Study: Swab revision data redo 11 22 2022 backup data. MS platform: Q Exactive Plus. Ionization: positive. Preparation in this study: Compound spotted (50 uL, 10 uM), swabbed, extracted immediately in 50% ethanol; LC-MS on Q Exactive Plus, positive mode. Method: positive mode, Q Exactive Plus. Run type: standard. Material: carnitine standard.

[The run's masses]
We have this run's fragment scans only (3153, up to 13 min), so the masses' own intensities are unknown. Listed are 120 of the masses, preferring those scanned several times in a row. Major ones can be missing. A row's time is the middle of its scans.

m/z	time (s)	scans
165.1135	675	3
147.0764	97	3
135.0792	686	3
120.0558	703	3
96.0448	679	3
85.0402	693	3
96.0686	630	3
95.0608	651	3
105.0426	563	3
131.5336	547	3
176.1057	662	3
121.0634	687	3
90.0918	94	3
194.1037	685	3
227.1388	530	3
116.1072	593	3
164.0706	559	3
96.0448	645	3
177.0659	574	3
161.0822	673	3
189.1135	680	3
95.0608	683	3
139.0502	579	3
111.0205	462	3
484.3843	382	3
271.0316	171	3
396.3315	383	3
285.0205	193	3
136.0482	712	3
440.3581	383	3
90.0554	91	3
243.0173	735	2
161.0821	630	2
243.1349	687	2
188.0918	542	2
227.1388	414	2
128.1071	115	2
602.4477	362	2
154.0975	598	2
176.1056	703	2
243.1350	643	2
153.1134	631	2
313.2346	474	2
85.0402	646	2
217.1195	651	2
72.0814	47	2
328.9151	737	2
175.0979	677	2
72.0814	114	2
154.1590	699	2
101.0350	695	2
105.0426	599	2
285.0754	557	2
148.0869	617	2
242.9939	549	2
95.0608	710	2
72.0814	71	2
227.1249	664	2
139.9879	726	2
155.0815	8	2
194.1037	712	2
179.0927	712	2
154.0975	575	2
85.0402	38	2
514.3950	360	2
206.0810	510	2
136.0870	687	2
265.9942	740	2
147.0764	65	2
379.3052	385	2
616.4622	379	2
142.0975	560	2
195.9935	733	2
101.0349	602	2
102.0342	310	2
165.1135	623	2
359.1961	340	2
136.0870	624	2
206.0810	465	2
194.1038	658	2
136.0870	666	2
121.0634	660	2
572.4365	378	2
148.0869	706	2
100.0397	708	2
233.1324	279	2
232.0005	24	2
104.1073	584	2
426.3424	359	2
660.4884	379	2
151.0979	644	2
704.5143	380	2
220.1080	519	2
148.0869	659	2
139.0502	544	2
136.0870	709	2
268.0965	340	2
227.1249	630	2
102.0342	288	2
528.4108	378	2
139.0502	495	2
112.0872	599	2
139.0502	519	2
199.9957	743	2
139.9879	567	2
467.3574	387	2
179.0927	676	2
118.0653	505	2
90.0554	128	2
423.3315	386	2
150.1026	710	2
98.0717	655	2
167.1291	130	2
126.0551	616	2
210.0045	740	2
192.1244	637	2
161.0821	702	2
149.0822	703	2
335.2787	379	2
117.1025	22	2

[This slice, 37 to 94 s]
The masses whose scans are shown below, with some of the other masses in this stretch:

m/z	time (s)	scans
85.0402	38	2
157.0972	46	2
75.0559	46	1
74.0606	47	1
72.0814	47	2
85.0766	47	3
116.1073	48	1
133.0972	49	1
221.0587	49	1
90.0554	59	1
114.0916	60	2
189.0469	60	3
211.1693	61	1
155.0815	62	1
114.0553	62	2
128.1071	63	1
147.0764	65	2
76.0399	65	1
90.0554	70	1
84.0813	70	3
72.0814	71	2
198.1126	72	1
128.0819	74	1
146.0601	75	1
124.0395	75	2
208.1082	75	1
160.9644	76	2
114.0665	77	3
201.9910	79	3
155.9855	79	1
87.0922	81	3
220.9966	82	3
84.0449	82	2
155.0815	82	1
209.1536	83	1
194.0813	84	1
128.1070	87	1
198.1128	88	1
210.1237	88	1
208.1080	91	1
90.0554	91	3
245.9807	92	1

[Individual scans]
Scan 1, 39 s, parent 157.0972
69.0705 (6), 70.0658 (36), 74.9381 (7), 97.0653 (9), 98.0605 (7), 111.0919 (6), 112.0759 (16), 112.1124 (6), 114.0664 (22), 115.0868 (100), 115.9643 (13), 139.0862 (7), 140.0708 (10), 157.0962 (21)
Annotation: C7H13N2O2+; most likely C7H12N2O2 as [M+H]+. No structure assigned.
Peak assignments:
69.0705 C5H9+
70.0658 C4H8N+
97.0653 C6H9O+
98.0605 C5H8NO+
111.0919 C6H11N2+
112.0759 C6H10NO+
115.0868 C5H11N2O+
139.0862 C7H11N2O+
140.0708 C7H10NO2+
157.0962 C7H13N2O2+ precursor

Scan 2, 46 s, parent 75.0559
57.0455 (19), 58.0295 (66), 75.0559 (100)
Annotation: Tentative composition C2H7N2O+.
Peak assignments:
57.0455 C2H5N2+
58.0295 C2H4NO+
75.0559 C2H7N2O+ precursor
Ranked candidates for C2H6N2O [M+H]+:
Acethydrazide, CC(=O)NN (18%)
1-hydroxyaziridin-2-amine, NC1CN1O (12%)
Methylurea, CNC(N)=O (6%)
3-aminoaziridin-2-ol, NC1NC1O (6%)
other (58%)

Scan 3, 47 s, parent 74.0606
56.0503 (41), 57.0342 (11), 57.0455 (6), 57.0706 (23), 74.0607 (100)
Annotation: Tentative composition C3H8NO+.
Peak assignments:
56.0503 C3H6N+
57.0342 C3H5O+
74.0607 C3H8NO+ precursor
Ranked candidates for C3H7NO [M+H]+:
N-Methylacetamide, CNC(C)=O (7%)
Propanamide, CCC(N)=O (7%)
3-methylaziridin-2-ol, CC1NC1O (7%)
Acetone oxime, CC(C)=NO (6%)
3-aminoprop-2-en-1-ol, NC=CCO (5%)
other (68%)

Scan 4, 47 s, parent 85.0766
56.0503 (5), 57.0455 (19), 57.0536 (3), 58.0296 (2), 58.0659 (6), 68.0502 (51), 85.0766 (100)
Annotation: Tentative composition C4H9N2+.
Peak assignments:
56.0503 C3H6N+
57.0455 C2H5N2+
58.0659 C3H8N+
68.0502 C4H6N+
85.0766 C4H9N2+ precursor

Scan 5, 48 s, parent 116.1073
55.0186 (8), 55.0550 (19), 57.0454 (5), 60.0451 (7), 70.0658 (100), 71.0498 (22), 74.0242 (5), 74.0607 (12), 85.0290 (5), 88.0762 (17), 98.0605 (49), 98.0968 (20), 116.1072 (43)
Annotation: The ion is C6H14NO+.
Peak assignments:
55.0186 C3H3O+
55.0550 C4H7+
60.0451 C2H6NO+
70.0658 C4H8N+
71.0498 C4H7O+
74.0607 C3H8NO+
88.0762 C4H10NO+
98.0968 C6H12N+
116.1072 C6H14NO+ precursor

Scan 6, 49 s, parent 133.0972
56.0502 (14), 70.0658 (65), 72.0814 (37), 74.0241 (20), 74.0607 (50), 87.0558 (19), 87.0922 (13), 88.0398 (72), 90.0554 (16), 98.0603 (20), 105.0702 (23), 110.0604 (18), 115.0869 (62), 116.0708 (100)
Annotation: C5H13N2O2+; most likely C5H12N2O2 as [M+H]+. No structure assigned.
Peak assignments:
56.0502 C3H6N+
70.0658 C4H8N+
72.0814 C4H10N+
74.0241 C2H4NO2+
74.0607 C3H8NO+
87.0558 C3H7N2O+
87.0922 C4H11N2+
88.0398 C3H6NO2+
90.0554 C3H8NO2+
98.0603 C5H8NO+
115.0869 C5H11N2O+
116.0708 C5H10NO2+

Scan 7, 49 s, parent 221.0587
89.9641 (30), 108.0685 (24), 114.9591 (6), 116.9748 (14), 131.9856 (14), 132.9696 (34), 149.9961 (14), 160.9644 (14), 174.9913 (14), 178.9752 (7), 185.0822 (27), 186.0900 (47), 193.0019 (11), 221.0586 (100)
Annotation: Tentative composition C10H10ClN4+.

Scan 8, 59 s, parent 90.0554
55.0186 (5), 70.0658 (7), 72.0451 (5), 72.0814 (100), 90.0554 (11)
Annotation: The ion is C3H8NO2+. Some main peaks are unassigned, so the spectrum may be mixed.

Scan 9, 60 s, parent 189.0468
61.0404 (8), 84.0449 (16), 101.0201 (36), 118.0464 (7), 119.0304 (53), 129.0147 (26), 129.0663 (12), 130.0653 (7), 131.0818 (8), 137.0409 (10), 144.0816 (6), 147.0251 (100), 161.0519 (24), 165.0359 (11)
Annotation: Mass differences fit CO to 161.0519. Small ions: 130.0653 C9H8N+. No formula scored well. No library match.

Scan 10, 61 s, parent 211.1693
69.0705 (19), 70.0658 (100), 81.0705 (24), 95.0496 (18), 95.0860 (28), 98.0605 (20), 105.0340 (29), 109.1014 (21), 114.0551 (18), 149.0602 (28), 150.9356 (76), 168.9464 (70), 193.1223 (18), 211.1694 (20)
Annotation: Small ions: 109.1014 C8H13+, 95.0860 C7H11+, 95.0496 C6H7O+, 81.0705 C6H9+, 69.0705 C5H9+. No formula scored well. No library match.

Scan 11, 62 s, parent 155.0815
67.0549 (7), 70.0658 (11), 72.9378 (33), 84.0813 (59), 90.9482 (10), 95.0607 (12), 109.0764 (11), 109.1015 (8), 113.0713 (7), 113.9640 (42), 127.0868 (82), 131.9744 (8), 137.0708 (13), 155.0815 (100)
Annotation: C7H11N2O2+; most likely C7H10N2O2 as [M+H]+. No structure assigned.
Peak assignments:
67.0549 C5H7+
70.0658 C4H8N+
84.0813 C5H10N+
95.0607 C5H7N2+
109.0764 C6H9N2+
113.0713 C5H9N2O+
127.0868 C6H11N2O+
137.0708 C7H9N2O+
155.0815 C7H11N2O2+ precursor

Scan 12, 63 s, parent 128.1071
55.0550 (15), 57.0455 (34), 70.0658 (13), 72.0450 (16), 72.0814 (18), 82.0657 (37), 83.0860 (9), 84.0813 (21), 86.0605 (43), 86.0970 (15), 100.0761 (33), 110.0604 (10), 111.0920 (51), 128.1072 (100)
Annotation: The ion is C7H14NO+.
Peak assignments:
55.0550 C4H7+
70.0658 C4H8N+
72.0450 C3H6NO+
72.0814 C4H10N+
82.0657 C5H8N+
83.0860 C6H11+
84.0813 C5H10N+
86.0605 C4H8NO+
86.0970 C5H12N+
100.0761 C5H10NO+
128.1072 C7H14NO+ precursor

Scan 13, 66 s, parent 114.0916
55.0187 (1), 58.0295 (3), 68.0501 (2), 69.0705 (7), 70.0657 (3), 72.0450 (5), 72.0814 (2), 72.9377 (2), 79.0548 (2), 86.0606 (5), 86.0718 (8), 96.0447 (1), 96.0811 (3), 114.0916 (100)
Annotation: The ion is C6H12NO+.
Peak assignments:
55.0187 C3H3O+
58.0295 C2H4NO+
68.0501 C4H6N+
69.0705 C5H9+
70.0657 C4H8N+
72.0450 C3H6NO+
72.0814 C4H10N+
79.0548 C6H7+
86.0606 C4H8NO+
96.0811 C6H10N+
114.0916 C6H12NO+ precursor
Ranked candidates for C6H11NO [M+H]+:
2,3,4,5-tetrahydro-1H-azepin-7-ol, OC1=CCCCCN1 (5%)
2-iminohexanal, CCCCC(=N)C=O (5%)
other (90%)

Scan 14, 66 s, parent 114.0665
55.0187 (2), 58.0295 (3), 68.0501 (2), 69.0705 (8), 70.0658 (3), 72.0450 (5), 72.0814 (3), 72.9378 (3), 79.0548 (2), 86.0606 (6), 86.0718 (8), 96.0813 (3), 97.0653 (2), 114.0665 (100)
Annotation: The ion is C4H8N3O+.

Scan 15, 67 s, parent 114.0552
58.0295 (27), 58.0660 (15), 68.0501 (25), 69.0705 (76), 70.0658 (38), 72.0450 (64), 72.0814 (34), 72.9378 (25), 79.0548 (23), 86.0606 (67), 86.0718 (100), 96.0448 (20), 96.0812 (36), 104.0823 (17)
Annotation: C5H8NO2+; most likely C5H7NO2 as [M+H]+. No structure assigned.

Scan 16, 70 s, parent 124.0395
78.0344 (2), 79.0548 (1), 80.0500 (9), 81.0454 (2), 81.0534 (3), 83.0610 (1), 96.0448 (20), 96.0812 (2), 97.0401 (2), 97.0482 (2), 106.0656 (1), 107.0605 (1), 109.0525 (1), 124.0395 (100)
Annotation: [M+H]+ of C6H5NO2, probably nicotinic acid, O=C(O)c1cccnc1. Likely class: Pyridines and derivatives.
Peak assignments:
78.0344 C5H4N+
80.0500 C5H6N+
96.0448 C5H6NO+
124.0395 C6H6NO2+ precursor
Ranked candidates for C6H5NO2 [M+H]+:
nicotinic acid, O=C(O)c1cccnc1 (87%)
other (13%)

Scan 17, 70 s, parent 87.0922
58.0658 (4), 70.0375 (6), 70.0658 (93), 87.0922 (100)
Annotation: C4H11N2+; most likely C4H10N2 as [M+H]+. No structure assigned.
Peak assignments:
58.0658 C3H8N+
70.0658 C4H8N+
87.0922 C4H11N2+ precursor

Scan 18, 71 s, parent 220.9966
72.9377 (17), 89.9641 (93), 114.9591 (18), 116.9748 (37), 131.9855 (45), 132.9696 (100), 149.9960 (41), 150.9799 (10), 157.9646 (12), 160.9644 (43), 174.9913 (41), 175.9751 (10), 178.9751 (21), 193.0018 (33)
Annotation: Likely inorganic or metal-containing ion.

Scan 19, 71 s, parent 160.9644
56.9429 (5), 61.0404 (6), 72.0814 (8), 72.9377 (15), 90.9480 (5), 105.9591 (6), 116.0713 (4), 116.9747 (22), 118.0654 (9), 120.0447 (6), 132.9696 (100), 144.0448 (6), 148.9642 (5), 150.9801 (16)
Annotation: Likely inorganic or metal-containing ion.

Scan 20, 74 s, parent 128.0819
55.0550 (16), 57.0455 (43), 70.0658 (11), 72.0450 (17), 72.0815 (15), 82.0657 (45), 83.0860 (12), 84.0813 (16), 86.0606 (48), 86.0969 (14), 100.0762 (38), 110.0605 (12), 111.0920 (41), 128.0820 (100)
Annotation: The ion is C5H10N3O+.

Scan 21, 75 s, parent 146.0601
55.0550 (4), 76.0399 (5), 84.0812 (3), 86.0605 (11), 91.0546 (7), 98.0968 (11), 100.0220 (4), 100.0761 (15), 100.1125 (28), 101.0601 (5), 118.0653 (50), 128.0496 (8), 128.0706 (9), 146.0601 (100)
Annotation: The ion is C9H8NO+.

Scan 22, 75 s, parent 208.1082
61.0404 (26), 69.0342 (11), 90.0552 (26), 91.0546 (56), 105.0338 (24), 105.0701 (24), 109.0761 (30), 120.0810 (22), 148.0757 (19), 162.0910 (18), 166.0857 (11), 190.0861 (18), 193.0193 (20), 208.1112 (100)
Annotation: Tentative formulas, best first: C10H14N3O2+ 0.80. The first would be C10H13N3O2 as [M+H]+. If C10H14N3O2+: fragments: 166.0857 C9H12NO2+, 148.0757 C9H10NO+, 120.0810 C8H10N+, 109.0761 C6H9N2+, 105.0701 C8H9+, 105.0338 C7H5O+, 91.0546 C7H7+, 90.0552 C3H8NO2+, 69.0342 C4H5O+. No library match.

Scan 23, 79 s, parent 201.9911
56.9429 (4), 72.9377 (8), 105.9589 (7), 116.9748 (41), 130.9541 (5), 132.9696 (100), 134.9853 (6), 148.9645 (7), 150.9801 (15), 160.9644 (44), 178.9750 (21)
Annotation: Likely inorganic or metal-containing ion.

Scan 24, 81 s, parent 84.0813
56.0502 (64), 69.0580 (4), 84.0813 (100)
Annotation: C5H10N+; most likely C5H9N as [M+H]+. No structure assigned.
Peak assignments:
56.0502 C3H6N+
84.0813 C5H10N+ precursor
Ranked candidates for C5H9N [M+H]+:
Pentanenitrile, CCCCC#N (13%)
N-ethylcyclopropen-1-amine, CCNC1=CC1 (4%)
other (83%)

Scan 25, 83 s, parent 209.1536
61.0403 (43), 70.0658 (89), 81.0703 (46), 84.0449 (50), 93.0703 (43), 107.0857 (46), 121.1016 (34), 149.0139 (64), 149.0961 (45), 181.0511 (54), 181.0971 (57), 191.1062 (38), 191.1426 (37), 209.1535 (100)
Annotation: Mass differences fit H2O to 191.1426. Small ions: 121.1016 C9H13+, 107.0857 C8H11+, 93.0703 C7H9+, 81.0703 C6H9+. No formula scored well. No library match.

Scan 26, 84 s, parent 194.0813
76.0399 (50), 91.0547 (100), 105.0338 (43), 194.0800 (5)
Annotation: Tentatively Phenylacetylglycine, O=C(O)CNC(=O)Cc1ccccc1 or a related isomer (C10H11NO3, [M+H]+).
Peak assignments:
76.0399 C2H6NO2+
91.0547 C7H7+
105.0338 C7H5O+
194.0800 C10H12NO3+ precursor
Ranked candidates for C10H11NO3 [M+H]+:
Phenylacetylglycine, O=C(O)CNC(=O)Cc1ccccc1 (36%)
other (64%)

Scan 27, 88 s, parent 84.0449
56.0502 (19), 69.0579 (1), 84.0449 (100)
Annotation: C4H6NO+; most likely C4H5NO as [M+H]+. No structure assigned.
Peak assignments:
56.0502 C3H6N+
84.0449 C4H6NO+ precursor

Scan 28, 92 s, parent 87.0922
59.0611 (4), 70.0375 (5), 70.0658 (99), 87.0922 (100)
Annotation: C4H11N2+; most likely C4H10N2 as [M+H]+. No structure assigned.
Peak assignments:
59.0611 C2H7N2+
70.0658 C4H8N+
87.0922 C4H11N2+ precursor

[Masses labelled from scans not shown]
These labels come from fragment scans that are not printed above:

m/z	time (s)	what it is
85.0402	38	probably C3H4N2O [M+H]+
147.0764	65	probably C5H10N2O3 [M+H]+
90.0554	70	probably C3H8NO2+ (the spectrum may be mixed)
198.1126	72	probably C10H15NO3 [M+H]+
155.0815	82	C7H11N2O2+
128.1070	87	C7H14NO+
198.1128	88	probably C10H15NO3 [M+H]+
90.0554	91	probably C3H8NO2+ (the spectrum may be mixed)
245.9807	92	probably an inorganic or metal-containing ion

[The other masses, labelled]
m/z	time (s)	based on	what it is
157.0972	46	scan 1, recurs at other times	probably C7H12N2O2 [M+H]+ (perhaps background, or a peak's tail)
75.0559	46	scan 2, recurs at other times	tentatively C2H7N2O+ (perhaps background, or a peak's tail)
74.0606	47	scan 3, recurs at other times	tentatively C3H8NO+ (perhaps background, or a peak's tail)
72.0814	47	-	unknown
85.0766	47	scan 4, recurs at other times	tentatively C4H9N2+ (perhaps background, or a peak's tail)
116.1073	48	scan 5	C6H14NO+
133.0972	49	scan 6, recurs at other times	probably C5H12N2O2 [M+H]+ (perhaps background, or a peak's tail)
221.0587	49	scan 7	tentatively C10H10ClN4+
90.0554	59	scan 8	probably C3H8NO2+ (the spectrum may be mixed)
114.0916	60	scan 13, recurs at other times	C6H12NO+ (perhaps background, or a peak's tail)
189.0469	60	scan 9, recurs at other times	unknown (perhaps background, or a peak's tail)
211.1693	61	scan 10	unknown
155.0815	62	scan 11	probably C7H10N2O2 [M+H]+
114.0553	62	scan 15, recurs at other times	probably C5H7NO2 [M+H]+ (perhaps background, or a peak's tail)
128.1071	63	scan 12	C7H14NO+
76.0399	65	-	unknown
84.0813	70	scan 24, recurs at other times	probably C5H9N [M+H]+ (perhaps background, or a peak's tail)
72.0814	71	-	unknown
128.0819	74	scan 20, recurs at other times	probably C5H10N3O+ (perhaps background, or a peak's tail)
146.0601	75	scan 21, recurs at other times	probably C9H8NO+ (perhaps background, or a peak's tail)
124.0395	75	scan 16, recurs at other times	likely nicotinic acid, C6H5NO2 [M+H]+ (perhaps background, or a peak's tail)
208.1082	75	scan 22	unknown
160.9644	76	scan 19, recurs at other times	probably an inorganic or metal-containing ion (perhaps background, or a peak's tail)
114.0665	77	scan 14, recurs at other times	probably C4H8N3O+ (perhaps background, or a peak's tail)
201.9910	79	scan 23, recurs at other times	probably an inorganic or metal-containing ion (perhaps background, or a peak's tail)
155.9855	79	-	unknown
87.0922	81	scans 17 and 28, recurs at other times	probably C4H10N2 [M+H]+ (perhaps background, or a peak's tail)
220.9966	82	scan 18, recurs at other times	probably an inorganic or metal-containing ion (perhaps background, or a peak's tail)
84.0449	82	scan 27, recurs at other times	probably C4H5NO [M+H]+ (perhaps background, or a peak's tail)
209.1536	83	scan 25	unknown
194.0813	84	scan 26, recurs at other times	tentatively Phenylacetylglycine or an isomer, C10H11NO3 [M+H]+ (perhaps background, or a peak's tail)
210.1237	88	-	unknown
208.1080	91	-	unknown